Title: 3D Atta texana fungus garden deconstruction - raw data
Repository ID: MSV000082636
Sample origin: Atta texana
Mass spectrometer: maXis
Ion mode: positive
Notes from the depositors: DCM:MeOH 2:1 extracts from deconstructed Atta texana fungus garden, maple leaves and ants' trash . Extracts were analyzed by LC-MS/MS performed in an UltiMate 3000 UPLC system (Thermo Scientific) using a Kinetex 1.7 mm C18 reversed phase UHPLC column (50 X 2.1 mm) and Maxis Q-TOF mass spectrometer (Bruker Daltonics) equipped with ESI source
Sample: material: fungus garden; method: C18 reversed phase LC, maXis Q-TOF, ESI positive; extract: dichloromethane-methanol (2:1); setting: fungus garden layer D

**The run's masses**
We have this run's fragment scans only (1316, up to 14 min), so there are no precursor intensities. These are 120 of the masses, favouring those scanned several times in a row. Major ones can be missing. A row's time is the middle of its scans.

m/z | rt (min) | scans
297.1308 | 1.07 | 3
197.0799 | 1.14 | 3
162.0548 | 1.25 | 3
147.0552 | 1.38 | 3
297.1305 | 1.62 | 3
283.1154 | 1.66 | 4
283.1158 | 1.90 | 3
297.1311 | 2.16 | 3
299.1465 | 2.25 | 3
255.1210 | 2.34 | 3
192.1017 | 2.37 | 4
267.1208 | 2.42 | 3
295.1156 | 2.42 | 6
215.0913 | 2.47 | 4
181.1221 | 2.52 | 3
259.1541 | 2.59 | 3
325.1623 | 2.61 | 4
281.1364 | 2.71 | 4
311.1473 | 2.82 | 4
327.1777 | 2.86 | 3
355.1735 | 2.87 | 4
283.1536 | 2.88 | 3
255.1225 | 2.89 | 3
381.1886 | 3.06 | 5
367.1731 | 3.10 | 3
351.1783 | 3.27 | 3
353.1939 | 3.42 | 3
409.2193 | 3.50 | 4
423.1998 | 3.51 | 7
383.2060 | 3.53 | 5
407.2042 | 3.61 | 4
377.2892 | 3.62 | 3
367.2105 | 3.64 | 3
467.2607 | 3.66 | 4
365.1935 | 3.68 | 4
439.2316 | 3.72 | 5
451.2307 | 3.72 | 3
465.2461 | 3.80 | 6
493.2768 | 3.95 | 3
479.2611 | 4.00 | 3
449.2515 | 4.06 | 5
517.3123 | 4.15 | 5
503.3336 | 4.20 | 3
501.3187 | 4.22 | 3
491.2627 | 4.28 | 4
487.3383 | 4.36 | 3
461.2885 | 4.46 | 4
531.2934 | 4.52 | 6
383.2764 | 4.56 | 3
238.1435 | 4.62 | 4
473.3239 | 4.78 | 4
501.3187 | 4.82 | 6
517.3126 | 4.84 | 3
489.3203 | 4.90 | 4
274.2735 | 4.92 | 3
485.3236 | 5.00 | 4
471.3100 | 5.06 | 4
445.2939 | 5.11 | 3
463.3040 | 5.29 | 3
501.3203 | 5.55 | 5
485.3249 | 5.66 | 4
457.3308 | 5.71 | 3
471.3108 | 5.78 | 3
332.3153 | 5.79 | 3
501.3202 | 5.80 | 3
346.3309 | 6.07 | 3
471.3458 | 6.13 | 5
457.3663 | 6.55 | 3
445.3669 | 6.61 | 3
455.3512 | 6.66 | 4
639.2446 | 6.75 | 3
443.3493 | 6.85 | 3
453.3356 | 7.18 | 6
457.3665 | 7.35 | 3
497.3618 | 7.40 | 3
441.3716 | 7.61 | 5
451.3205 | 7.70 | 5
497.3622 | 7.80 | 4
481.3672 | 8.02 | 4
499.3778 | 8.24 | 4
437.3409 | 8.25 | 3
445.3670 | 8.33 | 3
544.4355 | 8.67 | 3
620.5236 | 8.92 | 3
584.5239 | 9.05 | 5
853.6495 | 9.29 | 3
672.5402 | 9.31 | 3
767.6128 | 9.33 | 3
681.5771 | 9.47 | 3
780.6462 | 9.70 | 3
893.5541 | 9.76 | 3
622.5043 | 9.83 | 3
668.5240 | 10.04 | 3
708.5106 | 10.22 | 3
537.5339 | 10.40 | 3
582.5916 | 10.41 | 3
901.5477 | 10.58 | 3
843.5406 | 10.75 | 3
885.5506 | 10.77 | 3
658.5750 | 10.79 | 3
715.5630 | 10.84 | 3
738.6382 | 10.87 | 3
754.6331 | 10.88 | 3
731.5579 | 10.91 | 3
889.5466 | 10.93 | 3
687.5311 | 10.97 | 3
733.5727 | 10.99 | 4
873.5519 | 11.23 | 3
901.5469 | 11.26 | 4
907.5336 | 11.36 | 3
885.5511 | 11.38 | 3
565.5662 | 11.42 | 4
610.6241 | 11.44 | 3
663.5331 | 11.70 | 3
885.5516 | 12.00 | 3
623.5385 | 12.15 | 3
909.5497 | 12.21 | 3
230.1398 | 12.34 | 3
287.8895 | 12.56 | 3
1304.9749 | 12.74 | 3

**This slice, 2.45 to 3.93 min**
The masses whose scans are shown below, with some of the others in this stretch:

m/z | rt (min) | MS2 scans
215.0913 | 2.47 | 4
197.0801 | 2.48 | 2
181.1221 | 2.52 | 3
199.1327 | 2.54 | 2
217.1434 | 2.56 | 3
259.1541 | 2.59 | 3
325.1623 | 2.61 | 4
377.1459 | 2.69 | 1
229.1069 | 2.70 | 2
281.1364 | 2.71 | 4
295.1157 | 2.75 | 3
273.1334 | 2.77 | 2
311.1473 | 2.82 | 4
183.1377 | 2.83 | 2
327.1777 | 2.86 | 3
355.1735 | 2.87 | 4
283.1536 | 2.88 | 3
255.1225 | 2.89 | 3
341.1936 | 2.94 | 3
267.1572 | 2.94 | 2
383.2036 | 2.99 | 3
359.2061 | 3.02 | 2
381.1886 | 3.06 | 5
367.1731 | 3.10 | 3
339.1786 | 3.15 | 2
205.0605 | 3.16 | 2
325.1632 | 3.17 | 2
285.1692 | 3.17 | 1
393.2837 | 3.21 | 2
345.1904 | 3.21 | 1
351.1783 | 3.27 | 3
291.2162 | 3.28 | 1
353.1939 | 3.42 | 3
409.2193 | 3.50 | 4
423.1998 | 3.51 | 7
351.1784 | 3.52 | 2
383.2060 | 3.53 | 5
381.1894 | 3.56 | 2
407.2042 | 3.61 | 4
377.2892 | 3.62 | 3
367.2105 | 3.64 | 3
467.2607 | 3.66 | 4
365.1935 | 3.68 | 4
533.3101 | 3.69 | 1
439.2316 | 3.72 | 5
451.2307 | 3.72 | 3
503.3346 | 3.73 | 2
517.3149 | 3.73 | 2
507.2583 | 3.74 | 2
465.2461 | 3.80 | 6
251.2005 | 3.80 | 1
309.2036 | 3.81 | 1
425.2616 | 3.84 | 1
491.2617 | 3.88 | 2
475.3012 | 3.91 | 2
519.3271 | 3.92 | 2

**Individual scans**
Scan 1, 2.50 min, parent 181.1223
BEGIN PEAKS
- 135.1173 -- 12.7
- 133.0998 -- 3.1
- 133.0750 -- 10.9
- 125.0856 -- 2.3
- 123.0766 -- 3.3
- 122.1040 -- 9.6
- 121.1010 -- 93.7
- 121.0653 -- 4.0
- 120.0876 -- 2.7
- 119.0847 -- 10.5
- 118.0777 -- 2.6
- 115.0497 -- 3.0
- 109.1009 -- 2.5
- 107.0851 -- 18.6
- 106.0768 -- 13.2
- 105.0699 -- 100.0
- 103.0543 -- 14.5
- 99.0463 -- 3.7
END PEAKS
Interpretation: Composition C11H17O2+; not identified further.
Fragment ions:
- 119.0847 C9H11+ (C2H6O2 lost)
- 107.0851 C8H11+ (C3H6O2 lost)
- 106.0768 C8H10+•
- 105.0699 C8H9+ (C3H8O2 lost)
- 103.0543 C8H7+

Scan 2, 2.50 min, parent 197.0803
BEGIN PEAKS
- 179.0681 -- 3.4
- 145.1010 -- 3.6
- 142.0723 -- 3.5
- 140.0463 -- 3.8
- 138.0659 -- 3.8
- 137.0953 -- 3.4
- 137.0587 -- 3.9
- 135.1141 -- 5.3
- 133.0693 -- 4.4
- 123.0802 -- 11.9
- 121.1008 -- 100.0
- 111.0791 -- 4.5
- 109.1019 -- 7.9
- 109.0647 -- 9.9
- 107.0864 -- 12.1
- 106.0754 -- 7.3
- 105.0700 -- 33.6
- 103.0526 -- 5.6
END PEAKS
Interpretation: Composition C10H13O4+; not identified further.
Fragment ions:
- 123.0802 C8H11O+ (C2H2O3 lost)
- 109.1019 C8H13+ (C2O4 lost)
- 109.0647 C7H9O+ (C3H4O3 lost)
- 107.0864 C8H11+ (C2H2O4 lost)
- 105.0700 C8H9+ (C2H4O4 lost)

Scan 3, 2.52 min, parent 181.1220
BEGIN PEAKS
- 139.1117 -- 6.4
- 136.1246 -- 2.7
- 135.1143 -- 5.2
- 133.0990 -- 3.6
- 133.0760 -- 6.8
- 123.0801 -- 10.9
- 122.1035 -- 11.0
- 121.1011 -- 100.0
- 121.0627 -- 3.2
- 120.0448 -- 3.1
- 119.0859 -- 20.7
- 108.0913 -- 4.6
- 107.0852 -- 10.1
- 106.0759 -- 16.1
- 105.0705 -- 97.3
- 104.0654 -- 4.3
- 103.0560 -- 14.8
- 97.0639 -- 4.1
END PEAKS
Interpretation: Composition C11H17O2+; not identified further.
Fragment ions:
- 139.1117 C9H15O+ (C2H2O lost)
- 123.0801 C8H11O+ (C3H6O lost)
- 119.0859 C9H11+ (C2H6O2 lost)
- 107.0852 C8H11+ (C3H6O2 lost)
- 105.0705 C8H9+ (C3H8O2 lost)
- 97.0639 C6H9O+ (C5H8O lost)

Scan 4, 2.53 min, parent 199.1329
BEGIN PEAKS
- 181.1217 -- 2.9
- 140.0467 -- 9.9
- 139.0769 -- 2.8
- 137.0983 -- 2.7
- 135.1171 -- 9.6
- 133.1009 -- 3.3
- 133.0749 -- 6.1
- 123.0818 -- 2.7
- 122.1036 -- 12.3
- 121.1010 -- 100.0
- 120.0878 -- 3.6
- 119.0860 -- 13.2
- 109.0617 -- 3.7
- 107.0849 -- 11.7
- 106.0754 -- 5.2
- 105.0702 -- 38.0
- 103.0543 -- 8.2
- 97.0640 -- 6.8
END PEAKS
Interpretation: Composition C11H19O3+; not identified further.
Fragment ions:
- 119.0860 C9H11+
- 107.0849 C8H11+ (C3H8O3 lost)
- 105.0702 C8H9+
- 103.0543 C8H7+
- 97.0640 C6H9O+ (C5H10O2 lost)

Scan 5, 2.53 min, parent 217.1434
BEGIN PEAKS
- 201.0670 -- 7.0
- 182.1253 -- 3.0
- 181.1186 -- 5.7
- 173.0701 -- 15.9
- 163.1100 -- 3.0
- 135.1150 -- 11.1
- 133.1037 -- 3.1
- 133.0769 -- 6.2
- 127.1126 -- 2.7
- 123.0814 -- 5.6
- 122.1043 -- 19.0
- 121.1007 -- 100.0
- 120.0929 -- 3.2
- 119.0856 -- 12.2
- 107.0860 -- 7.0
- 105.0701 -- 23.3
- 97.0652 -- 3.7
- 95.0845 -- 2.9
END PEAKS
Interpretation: Composition C11H21O4+; not identified further. This ion alone may not settle the call.
Fragment ions:
- 119.0856 C9H11+
- 107.0860 C8H11+
- 105.0701 C8H9+

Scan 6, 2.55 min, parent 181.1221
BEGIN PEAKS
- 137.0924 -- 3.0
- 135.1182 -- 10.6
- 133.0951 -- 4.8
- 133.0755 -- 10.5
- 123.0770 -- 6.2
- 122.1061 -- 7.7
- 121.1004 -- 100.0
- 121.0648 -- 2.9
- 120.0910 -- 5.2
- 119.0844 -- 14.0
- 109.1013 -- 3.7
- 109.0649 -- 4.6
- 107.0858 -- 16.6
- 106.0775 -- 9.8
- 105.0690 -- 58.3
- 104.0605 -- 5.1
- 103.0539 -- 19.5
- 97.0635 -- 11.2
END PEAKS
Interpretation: Composition C11H17O2+; not identified further.
Fragment ions:
- 119.0844 C9H11+ (C2H6O2 lost)
- 109.0649 C7H9O+ (C4H8O lost)
- 107.0858 C8H11+ (C3H6O2 lost)
- 105.0690 C8H9+ (C3H8O2 lost)
- 103.0539 C8H7+

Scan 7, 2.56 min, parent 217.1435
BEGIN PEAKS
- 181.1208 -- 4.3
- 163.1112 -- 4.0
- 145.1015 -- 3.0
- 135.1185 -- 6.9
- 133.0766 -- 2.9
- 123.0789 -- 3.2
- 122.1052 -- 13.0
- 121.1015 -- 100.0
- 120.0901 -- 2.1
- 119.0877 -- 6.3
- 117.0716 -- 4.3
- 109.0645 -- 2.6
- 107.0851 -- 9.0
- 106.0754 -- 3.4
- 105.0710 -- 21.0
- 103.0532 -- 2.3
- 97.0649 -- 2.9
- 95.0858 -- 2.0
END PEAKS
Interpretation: Composition C11H21O4+; not identified further. This ion alone may not settle the call.
Fragment ions:
- 107.0851 C8H11+

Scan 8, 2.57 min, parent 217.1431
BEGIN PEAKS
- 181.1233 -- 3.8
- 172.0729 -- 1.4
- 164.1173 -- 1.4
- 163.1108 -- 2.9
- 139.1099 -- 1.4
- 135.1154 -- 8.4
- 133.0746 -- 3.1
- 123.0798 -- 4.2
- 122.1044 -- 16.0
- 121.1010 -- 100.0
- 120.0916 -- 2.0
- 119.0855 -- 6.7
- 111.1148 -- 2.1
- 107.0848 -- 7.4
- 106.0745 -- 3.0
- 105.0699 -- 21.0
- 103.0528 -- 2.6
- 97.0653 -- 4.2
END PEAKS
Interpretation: C11H21O4+; most likely C11H20O4 as [M+H]+. No structure assigned.
Fragment ions:
- 123.0798 C8H11O+
- 119.0855 C9H11+
- 107.0848 C8H11+
- 105.0699 C8H9+
- 97.0653 C6H9O+ (C5H12O3 lost)

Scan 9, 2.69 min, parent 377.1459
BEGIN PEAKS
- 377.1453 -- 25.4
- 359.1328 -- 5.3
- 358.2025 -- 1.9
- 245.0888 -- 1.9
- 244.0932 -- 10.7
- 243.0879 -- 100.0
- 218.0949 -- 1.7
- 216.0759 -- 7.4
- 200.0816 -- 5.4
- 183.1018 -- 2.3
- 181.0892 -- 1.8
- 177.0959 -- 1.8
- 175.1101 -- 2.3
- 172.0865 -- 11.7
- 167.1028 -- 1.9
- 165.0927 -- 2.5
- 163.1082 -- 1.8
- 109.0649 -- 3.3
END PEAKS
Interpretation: [M+H]+ of C17H20N4O6: Riboflavin, Cc1cc2nc3c(=O)[nH]c(=O)nc-3n(CC(O)C(O)C(O)CO)c2cc1C.
Structure candidates for C17H20N4O6 [M+H]+, most likely first:
- 92% Riboflavin, Cc1cc2nc3c(=O)[nH]c(=O)nc-3n(CC(O)C(O)C(O)CO)c2cc1C
- 8% not listed
Fragment ions:
- 377.1453 C17H21N4O6+ (precursor)
- 359.1328 C17H19N4O5+ (H2O lost)
- 243.0879 C12H11N4O2+ (*n1c2nc(=O)[nH]c(=O)c-2nc2cc(C)c(C)cc21)
- 216.0759 C11H10N3O2+ (C6H11NO4 lost)
- 200.0816 C11H10N3O+ (C6H11NO5 lost)
- 172.0865 C10H10N3+

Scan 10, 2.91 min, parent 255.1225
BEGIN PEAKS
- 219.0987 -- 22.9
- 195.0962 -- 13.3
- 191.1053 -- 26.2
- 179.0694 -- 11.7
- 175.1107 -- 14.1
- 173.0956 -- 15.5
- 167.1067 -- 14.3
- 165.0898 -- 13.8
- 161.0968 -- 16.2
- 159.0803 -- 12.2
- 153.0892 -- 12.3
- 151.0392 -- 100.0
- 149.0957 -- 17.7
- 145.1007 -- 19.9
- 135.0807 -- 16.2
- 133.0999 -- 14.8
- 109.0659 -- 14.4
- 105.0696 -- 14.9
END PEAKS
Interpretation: C13H19O5+; most likely C13H18O5 as [M+H]+. No structure assigned.
Fragment ions:
- 179.0694 C10H11O3+ (C3H8O2 lost)
- 175.1107 C12H15O+ (CH4O4 lost)
- 173.0956 C12H13O+
- 167.1067 C10H15O2+ (C3H4O3 lost)
- 161.0968 C11H13O+ (C2H6O4 lost)
- 159.0803 C11H11O+
- 151.0392 C8H7O3+ (C5H12O2 lost)
- 149.0957 C10H13O+ (C3H6O4 lost)
- 135.0807 C9H11O+ (C4H8O4 lost)
- 105.0696 C8H9+ (C5H10O5 lost)

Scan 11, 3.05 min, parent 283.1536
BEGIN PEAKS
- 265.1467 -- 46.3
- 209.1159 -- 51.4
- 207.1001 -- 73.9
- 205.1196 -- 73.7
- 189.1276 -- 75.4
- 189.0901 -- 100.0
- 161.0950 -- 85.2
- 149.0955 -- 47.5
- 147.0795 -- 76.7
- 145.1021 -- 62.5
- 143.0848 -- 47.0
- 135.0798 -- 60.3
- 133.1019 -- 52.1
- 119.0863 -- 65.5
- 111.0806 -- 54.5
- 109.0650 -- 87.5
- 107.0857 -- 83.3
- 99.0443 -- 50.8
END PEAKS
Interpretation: Composition C15H23O5+; not identified further.
Structure candidates for C15H22O5 [M+H]+, most likely first:
- 25% artemisinin, CC1CCC2C(C)C(=O)OC3OC4(C)CCC1C32OO4
- 10% CC1CCC2C(C)C(=O)OC23C2OOC(C)(CCC13)O2
- 65% not listed
Fragment ions:
- 189.1276 C13H17O+ (C2H6O4 lost)
- 189.0901 C12H13O2+
- 161.0950 C11H13O+ (C4H10O4 lost)
- 149.0955 C10H13O+ (C5H10O4 lost)
- 147.0795 C10H11O+ (C5H12O4 lost)
- 143.0848 C11H11+
- 135.0798 C9H11O+ (C6H12O4 lost)
- 119.0863 C9H11+ (C6H12O5 lost)
- 111.0806 C7H11O+ (C8H12O4 lost)
- 109.0650 C7H9O+ (C8H14O4 lost)
- 107.0857 C8H11+ (C7H12O5 lost)
- 99.0443 C5H7O2+ (C10H16O3 lost)

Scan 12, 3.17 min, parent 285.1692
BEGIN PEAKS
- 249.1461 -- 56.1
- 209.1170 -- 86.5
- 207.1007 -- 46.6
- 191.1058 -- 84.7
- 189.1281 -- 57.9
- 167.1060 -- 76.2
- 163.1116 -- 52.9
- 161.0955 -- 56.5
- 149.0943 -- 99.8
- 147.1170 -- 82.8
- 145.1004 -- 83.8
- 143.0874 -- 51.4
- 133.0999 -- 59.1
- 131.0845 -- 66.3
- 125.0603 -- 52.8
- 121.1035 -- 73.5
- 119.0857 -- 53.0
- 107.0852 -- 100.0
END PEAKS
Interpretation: Composition C15H25O5+; not identified further.
Fragment ions:
- 209.1170 C12H17O3+ (C3H8O2 lost)
- 207.1007 C12H15O3+
- 191.1058 C12H15O2+
- 189.1281 C13H17O+
- 167.1060 C10H15O2+ (C5H10O3 lost)
- 163.1116 C11H15O+ (C4H10O4 lost)
- 147.1170 C11H15+ (C4H10O5 lost)
- 131.0845 C10H11+
- 125.0603 C7H9O2+ (C8H16O3 lost)
- 119.0857 C9H11+ (C6H14O5 lost)
- 107.0852 C8H11+ (C7H14O5 lost)

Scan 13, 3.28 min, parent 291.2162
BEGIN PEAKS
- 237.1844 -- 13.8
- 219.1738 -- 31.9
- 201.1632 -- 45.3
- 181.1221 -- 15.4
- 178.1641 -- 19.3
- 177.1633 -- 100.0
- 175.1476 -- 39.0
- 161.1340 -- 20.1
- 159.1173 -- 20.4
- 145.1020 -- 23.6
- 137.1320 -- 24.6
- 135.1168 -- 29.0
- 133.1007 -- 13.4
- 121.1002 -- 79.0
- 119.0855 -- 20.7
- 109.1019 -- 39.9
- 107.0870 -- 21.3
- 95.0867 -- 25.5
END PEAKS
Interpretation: C15H31O5+; most likely C15H30O5 as [M+H]+. No structure assigned.
Fragment ions:
- 237.1844 C15H25O2+ (3 H2O lost)
- 219.1738 C15H23O+
- 201.1632 C15H21+
- 177.1633 C13H21+
- 175.1476 C13H19+
- 159.1173 C12H15+
- 137.1320 C10H17+
- 119.0855 C9H11+
- 109.1019 C8H13+

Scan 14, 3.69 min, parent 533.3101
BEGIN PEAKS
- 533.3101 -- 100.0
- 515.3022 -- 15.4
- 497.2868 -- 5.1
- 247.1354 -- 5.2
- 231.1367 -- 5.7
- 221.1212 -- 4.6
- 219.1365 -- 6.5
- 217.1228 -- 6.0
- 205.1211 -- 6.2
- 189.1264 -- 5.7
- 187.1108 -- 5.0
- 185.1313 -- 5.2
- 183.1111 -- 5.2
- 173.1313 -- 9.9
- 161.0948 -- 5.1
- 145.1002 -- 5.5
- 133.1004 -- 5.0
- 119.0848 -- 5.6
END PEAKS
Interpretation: Composition C30H45O8+; not identified further.
Fragment ions:
- 533.3101 C30H45O8+ (precursor)
- 515.3022 C30H43O7+ (H2O lost)
- 497.2868 C30H41O6+ (2 H2O lost)
- 231.1367 C15H19O2+
- 217.1228 C14H17O2+
- 205.1211 C13H17O2+
- 189.1264 C13H17O+
- 187.1108 C13H15O+
- 173.1313 C13H17+
- 119.0848 C9H11+

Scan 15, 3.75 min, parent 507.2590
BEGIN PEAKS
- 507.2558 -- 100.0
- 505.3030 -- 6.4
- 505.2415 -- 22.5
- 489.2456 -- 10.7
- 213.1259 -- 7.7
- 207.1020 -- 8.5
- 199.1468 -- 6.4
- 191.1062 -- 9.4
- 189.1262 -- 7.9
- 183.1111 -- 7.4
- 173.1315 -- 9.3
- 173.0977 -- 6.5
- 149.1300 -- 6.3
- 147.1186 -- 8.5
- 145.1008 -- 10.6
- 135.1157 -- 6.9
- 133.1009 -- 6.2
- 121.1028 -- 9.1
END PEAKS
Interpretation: Composition C27H39O9+; not identified further.

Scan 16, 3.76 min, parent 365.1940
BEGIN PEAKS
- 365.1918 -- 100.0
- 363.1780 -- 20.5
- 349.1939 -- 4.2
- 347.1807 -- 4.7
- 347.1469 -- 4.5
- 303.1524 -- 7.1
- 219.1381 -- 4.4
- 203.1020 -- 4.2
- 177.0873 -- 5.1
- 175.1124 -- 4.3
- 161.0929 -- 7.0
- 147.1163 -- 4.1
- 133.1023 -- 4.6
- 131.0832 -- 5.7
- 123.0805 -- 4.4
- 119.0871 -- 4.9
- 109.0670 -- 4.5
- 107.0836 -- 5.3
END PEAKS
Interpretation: Best ion formula, uncertain: C18H30NaO6+. A better scan would help confirm this.
Fragment ions:
- 365.1918 C18H30NaO6+ (precursor)
- 219.1381 C14H19O2+
- 175.1124 C12H15O+
- 161.0929 C9H14NaO+
- 147.1163 C11H15+
- 123.0805 C8H11O+

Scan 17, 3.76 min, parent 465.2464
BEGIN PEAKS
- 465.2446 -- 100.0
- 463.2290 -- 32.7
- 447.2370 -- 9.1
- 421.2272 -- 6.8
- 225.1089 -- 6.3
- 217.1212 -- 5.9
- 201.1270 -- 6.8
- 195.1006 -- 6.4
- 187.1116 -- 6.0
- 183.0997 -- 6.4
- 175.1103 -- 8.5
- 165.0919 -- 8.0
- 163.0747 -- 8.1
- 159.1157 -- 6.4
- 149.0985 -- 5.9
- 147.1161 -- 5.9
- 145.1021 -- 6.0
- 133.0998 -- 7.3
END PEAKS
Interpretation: Best ion formula, uncertain: C23H38NaO8+. A better scan would help confirm this.
Fragment ions:
- 465.2446 C23H38NaO8+ (precursor)
- 447.2370 C23H36NaO7+ (H2O lost)
- 225.1089 C10H18NaO4+
- 217.1212 C14H17O2+
- 201.1270 C14H17O+
- 195.1006 C11H15O3+
- 187.1116 C13H15O+
- 183.0997 C8H16NaO3+
- 163.0747 C10H11O2+
- 159.1157 C12H15+
- 147.1161 C11H15+

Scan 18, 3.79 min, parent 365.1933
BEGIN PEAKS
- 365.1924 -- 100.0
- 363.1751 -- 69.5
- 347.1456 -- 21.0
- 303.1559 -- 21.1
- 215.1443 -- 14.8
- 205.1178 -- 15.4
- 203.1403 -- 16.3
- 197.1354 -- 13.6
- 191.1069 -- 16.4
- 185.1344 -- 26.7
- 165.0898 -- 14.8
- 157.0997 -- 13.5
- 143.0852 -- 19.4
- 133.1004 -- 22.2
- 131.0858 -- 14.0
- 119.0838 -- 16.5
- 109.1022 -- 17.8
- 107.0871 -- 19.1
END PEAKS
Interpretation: Best ion formula, uncertain: C18H30NaO6+.

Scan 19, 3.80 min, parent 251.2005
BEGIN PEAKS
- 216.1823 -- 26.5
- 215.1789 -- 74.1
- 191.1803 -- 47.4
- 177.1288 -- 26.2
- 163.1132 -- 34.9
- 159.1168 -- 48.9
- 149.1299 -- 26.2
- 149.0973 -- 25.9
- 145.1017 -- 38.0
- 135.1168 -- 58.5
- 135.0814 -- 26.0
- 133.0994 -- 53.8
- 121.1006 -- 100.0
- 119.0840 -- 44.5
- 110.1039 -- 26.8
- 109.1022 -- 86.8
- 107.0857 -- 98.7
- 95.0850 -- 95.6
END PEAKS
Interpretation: Composition C16H27O2+; not identified further. A better scan would help confirm this.

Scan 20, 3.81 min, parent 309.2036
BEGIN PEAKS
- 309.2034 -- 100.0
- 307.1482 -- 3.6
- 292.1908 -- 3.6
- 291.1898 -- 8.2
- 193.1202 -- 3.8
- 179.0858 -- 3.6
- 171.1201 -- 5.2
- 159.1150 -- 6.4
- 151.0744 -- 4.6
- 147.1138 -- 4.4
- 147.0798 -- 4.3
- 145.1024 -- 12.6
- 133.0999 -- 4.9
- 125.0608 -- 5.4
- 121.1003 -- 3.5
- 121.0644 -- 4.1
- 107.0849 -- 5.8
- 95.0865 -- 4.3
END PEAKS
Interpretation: By mass alone: 107.0849 C8H11+.

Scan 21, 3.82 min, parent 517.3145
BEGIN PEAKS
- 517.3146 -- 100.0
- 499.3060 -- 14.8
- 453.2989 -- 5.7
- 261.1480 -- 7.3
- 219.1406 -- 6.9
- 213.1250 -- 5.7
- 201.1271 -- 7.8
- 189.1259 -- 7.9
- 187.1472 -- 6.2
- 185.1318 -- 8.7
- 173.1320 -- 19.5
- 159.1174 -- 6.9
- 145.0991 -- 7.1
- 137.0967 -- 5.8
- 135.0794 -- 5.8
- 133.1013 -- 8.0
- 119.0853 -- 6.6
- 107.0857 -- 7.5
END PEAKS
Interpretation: Composition C30H45O7+; not identified further.
Fragment ions:
- 517.3146 C30H45O7+ (precursor)
- 499.3060 C30H43O6+ (H2O lost)
- 453.2989 C29H41O4+ (CH2O2 + H2O lost)
- 261.1480 C16H21O3+
- 201.1271 C14H17O+
- 187.1472 C14H19+
- 185.1318 C14H17+
- 173.1320 C13H17+
- 159.1174 C12H15+
- 137.0967 C9H13O+
- 135.0794 C9H11O+
- 119.0853 C9H11+
- 107.0857 C8H11+

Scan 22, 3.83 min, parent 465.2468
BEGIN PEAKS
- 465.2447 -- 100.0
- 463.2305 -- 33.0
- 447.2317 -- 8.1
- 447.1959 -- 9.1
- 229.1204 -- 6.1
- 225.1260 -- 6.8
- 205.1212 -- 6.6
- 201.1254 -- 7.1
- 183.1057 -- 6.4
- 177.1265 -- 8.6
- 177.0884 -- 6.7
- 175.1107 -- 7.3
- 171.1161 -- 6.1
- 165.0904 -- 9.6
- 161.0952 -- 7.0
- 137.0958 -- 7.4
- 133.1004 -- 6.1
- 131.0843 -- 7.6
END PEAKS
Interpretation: By mass alone: 171.1161 C13H15+.

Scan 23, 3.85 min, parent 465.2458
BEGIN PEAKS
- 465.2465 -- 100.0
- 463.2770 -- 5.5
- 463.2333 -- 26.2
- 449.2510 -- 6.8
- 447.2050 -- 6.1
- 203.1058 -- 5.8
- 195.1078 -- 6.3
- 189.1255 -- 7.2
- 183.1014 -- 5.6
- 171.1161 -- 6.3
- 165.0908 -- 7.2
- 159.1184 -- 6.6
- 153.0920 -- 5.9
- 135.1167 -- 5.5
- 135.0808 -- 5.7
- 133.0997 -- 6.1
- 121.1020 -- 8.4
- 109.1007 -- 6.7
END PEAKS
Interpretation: Composition C25H37O8+; not identified further. A better scan would help confirm this.

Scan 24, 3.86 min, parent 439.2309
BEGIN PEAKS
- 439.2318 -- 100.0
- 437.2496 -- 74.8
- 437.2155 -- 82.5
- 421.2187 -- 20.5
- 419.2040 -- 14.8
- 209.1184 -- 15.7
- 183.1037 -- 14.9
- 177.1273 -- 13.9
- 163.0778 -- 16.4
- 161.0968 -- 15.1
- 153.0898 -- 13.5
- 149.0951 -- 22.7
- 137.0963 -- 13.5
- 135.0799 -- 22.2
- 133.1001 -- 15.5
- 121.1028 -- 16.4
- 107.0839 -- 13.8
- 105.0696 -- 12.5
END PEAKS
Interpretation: Best ion formula, uncertain: C23H35O8+.

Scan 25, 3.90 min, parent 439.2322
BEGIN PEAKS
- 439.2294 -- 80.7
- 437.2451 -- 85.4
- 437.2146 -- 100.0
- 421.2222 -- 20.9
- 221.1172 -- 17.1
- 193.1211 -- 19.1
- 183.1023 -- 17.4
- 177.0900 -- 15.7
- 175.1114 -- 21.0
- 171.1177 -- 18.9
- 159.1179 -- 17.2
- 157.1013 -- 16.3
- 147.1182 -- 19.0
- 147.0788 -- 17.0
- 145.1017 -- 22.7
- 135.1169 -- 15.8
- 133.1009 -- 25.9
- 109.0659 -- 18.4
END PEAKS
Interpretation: Losses from the precursor: H2O to 421.2222. By mass alone: 157.1013 C12H13+.

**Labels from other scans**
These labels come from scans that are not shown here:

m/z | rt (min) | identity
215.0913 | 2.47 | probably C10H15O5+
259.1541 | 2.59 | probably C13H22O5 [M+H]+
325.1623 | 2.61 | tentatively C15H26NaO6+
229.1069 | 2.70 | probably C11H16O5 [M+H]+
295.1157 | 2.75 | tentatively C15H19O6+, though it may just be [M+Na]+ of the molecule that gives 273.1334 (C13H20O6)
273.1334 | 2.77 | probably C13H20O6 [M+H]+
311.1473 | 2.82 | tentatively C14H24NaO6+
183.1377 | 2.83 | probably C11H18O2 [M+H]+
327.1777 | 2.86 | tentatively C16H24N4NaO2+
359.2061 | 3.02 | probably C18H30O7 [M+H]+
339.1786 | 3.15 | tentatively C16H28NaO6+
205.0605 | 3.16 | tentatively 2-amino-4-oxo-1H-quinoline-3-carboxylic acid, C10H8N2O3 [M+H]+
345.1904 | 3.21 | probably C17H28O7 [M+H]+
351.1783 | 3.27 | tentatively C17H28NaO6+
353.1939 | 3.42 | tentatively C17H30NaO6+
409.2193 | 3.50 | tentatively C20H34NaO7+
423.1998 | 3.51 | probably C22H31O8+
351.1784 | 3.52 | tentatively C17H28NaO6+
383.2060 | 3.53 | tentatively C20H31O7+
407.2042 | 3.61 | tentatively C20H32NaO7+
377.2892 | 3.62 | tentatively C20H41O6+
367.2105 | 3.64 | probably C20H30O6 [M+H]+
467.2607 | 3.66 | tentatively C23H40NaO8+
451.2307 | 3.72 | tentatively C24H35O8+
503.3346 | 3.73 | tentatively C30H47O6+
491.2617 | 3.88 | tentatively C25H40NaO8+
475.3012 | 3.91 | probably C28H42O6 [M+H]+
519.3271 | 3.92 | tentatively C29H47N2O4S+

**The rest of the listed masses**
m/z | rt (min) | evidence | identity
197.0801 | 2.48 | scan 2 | C10H13O4+
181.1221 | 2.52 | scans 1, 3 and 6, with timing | probably [M+H-2H2O]+ of the molecule that gives 217.1434 (C11H20O4)
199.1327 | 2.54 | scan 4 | C11H19O3+
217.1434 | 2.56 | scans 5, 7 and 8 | probably C11H20O4 [M+H]+
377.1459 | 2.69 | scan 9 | Riboflavin, C17H20N4O6 [M+H]+
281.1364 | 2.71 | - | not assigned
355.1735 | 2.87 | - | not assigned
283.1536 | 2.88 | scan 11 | C15H23O5+
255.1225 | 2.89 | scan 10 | probably C13H18O5 [M+H]+
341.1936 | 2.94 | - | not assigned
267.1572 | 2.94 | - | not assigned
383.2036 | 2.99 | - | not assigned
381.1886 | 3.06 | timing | probably [M+Na]+ of the molecule that gives 359.2061 (C18H30O7)
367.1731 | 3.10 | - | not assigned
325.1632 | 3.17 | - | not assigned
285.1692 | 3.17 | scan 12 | C15H25O5+
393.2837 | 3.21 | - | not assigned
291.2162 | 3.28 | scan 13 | probably C15H30O5 [M+H]+
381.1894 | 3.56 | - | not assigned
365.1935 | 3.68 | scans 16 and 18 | tentatively C18H30NaO6+
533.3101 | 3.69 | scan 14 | C30H45O8+
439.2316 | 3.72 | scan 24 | tentatively C23H35O8+
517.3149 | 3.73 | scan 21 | C30H45O7+
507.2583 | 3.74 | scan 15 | probably C27H39O9+
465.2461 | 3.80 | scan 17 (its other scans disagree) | tentatively C23H38NaO8+
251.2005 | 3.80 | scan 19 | probably C16H27O2+
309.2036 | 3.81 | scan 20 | not assigned
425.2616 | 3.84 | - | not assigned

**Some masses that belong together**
- At 2.56 min, 2 masses probably come from one molecule, C11H20O4: 217.1434 [M+H]+ and 181.1221 [M+H-2H2O]+.
- At 3.02 min, 2 masses probably come from one molecule, C18H30O7: 359.2061 [M+H]+ and 381.1886 [M+Na]+.